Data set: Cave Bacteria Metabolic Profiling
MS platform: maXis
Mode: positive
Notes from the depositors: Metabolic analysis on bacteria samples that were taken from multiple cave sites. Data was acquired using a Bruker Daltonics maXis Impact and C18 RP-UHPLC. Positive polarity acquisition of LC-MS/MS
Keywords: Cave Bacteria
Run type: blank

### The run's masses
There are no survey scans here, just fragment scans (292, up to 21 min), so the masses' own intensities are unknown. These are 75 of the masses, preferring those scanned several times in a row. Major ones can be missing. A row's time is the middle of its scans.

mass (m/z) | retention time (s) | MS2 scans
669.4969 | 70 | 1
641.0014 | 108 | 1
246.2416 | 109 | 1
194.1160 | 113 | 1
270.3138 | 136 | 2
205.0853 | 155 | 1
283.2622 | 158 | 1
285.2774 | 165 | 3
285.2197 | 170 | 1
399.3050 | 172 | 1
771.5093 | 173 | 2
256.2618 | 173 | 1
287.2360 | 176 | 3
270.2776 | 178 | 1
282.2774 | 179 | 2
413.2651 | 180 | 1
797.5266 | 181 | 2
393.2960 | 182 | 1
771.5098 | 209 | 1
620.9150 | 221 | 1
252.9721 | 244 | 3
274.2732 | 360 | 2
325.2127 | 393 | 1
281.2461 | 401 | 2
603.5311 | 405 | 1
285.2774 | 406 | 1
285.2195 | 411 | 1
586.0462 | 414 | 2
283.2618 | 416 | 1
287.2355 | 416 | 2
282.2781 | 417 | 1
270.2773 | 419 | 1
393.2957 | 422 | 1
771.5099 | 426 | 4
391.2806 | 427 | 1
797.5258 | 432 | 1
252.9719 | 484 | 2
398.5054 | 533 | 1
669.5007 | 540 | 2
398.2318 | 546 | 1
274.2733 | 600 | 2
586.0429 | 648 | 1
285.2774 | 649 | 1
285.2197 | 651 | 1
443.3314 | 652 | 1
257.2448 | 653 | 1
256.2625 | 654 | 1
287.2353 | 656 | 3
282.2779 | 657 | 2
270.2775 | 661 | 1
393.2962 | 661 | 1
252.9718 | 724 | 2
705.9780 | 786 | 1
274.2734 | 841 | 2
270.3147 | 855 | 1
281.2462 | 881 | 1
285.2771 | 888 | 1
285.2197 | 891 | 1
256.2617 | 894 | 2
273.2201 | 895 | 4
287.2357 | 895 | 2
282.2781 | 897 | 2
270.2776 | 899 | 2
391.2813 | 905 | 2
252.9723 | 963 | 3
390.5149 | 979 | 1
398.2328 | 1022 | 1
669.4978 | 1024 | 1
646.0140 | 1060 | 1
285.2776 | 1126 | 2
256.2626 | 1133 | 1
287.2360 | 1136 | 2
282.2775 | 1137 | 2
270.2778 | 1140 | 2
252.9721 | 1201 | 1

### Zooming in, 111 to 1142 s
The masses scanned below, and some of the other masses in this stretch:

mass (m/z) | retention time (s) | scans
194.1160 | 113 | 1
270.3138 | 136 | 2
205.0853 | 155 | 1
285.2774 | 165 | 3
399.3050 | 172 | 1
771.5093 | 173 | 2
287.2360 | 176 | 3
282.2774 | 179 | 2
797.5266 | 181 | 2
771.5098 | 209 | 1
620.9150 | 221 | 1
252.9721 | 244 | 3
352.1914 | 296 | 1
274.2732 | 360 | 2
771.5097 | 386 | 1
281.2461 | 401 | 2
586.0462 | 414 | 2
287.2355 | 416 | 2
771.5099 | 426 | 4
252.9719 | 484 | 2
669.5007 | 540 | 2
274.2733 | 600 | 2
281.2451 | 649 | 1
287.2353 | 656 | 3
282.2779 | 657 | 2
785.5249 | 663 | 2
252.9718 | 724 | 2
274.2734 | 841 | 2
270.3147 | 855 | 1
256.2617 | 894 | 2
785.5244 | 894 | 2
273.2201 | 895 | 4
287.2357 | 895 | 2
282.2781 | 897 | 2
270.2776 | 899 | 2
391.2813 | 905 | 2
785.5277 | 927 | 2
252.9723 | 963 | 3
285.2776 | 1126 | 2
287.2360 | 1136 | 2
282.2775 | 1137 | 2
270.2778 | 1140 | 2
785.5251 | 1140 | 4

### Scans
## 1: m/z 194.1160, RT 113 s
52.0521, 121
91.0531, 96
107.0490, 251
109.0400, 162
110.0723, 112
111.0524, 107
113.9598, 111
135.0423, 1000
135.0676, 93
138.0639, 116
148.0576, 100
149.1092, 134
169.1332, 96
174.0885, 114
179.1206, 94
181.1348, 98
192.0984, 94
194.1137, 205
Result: Losses from the precursor: C3H9N to 135.0423. Tentative formulas, best first: C11H16NO2+, score 0.16.

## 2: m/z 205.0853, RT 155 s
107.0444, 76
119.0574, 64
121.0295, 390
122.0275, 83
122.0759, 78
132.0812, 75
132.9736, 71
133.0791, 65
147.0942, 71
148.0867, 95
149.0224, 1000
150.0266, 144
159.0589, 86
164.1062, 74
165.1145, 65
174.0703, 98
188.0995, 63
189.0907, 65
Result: Best ion formula, uncertain: C12H13O3+.
Peak formulas, by exact mass:
121.0295 C7H5O2+ (C5H8O lost)
149.0224 C8H5O3+ (C4H8 lost)

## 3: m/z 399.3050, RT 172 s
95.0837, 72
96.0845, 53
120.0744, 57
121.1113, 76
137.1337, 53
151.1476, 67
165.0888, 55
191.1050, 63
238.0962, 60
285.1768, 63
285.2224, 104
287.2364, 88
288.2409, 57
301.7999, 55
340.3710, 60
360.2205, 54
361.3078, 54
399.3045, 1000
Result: Best ion formula, uncertain: C28H40Na+. Another ion of the same compound would help confirm this.

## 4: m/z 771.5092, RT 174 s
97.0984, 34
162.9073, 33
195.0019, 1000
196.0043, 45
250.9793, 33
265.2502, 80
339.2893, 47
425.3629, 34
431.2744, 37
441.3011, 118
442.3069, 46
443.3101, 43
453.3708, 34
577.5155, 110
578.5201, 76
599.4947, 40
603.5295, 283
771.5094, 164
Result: Likely formula C40H77O10P ([M+Na]+, ion C40H77NaO10P+).
Peak formulas, by exact mass:
195.0019 C3H9NaO6P+
771.5094 C40H77NaO10P+ precursor

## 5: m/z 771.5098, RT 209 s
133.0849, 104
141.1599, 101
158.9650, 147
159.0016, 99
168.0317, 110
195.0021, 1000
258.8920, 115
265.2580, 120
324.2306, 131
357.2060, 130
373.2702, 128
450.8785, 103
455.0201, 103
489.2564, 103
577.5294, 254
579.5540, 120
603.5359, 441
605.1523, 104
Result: Best ion formula, uncertain: C40H77NaO10P+. A better scan would help confirm this.
Peak formulas, by exact mass:
195.0021 C3H9NaO6P+

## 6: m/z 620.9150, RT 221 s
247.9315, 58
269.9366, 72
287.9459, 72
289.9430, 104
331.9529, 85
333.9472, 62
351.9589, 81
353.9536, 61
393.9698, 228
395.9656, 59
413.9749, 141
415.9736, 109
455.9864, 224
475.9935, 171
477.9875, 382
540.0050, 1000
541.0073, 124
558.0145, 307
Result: Likely inorganic or metal-containing ion.

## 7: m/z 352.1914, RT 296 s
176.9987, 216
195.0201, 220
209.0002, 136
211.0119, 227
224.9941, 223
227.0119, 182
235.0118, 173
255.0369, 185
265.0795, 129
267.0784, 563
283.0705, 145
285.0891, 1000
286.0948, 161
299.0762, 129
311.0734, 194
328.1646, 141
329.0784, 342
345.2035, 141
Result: No annotation.

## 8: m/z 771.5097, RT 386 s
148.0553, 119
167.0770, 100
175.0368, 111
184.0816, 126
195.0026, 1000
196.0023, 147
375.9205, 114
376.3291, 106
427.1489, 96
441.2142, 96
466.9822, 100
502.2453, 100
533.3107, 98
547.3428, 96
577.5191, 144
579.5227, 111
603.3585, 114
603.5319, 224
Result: Likely formula C40H77O10P ([M+Na]+, ion C40H77NaO10P+). A better scan would help confirm this.
Peak formulas, by exact mass:
195.0026 C3H9NaO6P+
603.3585 C29H57NaO9P+

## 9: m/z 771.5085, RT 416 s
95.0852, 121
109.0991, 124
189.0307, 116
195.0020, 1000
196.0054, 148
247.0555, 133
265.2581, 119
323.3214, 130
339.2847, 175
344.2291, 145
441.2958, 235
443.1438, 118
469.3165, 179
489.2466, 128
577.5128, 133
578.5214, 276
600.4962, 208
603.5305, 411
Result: Best ion formula, uncertain: C40H77NaO10P+.
Peak formulas, by exact mass:
95.0852 C7H11+
195.0020 C3H9NaO6P+
441.2958 C21H46O7P+

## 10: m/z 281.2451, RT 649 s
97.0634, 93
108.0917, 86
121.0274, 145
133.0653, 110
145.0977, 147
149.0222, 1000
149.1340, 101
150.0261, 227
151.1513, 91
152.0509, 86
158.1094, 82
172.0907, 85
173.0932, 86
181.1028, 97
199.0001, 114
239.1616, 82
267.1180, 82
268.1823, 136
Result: Unknown.

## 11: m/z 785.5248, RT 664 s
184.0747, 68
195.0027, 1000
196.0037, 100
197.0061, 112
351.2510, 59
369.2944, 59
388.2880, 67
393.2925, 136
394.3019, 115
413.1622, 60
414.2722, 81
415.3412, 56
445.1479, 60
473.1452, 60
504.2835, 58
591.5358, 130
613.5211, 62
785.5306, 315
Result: Unassigned.

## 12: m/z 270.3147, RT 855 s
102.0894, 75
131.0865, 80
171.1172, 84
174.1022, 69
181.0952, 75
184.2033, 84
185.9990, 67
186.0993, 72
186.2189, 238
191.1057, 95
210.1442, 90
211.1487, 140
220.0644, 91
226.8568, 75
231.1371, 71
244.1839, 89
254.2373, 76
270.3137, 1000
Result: Best ion formula, uncertain: C18H40N+.

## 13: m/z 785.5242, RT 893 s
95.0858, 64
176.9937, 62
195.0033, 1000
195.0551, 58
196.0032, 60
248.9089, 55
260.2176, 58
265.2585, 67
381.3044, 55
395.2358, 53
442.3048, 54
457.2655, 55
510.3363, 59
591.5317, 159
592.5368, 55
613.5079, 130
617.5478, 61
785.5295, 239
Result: Likely formula C41H79O10P ([M+Na]+, ion C41H79NaO10P+). Likely class: Glycerophospholipids.
Peak formulas, by exact mass:
95.0858 C7H11+
381.3044 C23H41O4+
457.2655 C22H43NaO6P+
785.5295 C41H79NaO10P+ precursor

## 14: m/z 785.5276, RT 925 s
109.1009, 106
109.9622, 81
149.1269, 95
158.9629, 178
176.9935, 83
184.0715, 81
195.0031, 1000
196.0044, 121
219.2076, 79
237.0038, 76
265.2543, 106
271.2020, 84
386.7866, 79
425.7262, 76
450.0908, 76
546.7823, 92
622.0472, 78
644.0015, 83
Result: Best ion formula, uncertain: C41H79NaO10P+.
Peak formulas, by exact mass:
109.1009 C8H13+
265.2543 C18H33O+
271.2020 C17H28NaO+

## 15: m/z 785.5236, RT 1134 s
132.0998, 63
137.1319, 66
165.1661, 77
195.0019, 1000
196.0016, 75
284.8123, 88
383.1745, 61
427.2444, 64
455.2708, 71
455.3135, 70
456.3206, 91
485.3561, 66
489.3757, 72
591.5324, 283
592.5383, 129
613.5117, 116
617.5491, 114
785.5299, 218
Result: Best ion formula, uncertain: C41H79NaO10P+.
Peak formulas, by exact mass:
195.0019 C3H9NaO6P+
455.3135 C22H48O7P+
785.5299 C41H79NaO10P+ precursor

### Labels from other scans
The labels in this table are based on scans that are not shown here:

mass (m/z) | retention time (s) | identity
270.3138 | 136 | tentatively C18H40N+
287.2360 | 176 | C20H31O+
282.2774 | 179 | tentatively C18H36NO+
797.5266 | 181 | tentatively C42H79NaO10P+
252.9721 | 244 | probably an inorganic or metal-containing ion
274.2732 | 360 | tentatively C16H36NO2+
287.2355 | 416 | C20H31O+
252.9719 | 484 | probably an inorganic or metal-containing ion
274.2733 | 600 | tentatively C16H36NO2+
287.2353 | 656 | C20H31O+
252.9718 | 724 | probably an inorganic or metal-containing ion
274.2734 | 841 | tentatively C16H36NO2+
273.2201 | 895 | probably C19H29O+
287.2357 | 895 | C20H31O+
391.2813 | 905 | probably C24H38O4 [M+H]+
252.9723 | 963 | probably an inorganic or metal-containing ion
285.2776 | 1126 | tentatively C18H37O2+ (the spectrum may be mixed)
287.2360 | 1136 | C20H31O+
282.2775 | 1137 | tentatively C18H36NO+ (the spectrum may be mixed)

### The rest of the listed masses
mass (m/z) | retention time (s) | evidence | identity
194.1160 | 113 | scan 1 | no label
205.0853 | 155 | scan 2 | tentatively C12H13O3+
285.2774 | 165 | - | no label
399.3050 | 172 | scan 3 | tentatively C28H40Na+
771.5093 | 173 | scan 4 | probably C40H77O10P [M+Na]+
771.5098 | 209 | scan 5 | tentatively C40H77NaO10P+
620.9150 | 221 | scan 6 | probably an inorganic or metal-containing ion
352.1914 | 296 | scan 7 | no label
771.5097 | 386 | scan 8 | probably C40H77O10P [M+Na]+
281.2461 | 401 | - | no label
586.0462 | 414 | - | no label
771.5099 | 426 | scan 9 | tentatively C40H77NaO10P+
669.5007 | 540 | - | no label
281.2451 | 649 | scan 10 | no label
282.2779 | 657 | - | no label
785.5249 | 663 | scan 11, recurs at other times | no label (perhaps background, or a peak's tail)
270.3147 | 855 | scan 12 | tentatively C18H40N+
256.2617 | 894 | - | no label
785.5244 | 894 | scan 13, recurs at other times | probably C41H79O10P [M+Na]+ (perhaps background, or a peak's tail)
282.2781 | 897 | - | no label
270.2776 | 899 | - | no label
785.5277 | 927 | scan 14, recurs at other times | tentatively C41H79NaO10P+ (perhaps background, or a peak's tail)
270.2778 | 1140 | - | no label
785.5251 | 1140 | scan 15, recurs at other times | tentatively C41H79NaO10P+ (perhaps background, or a peak's tail)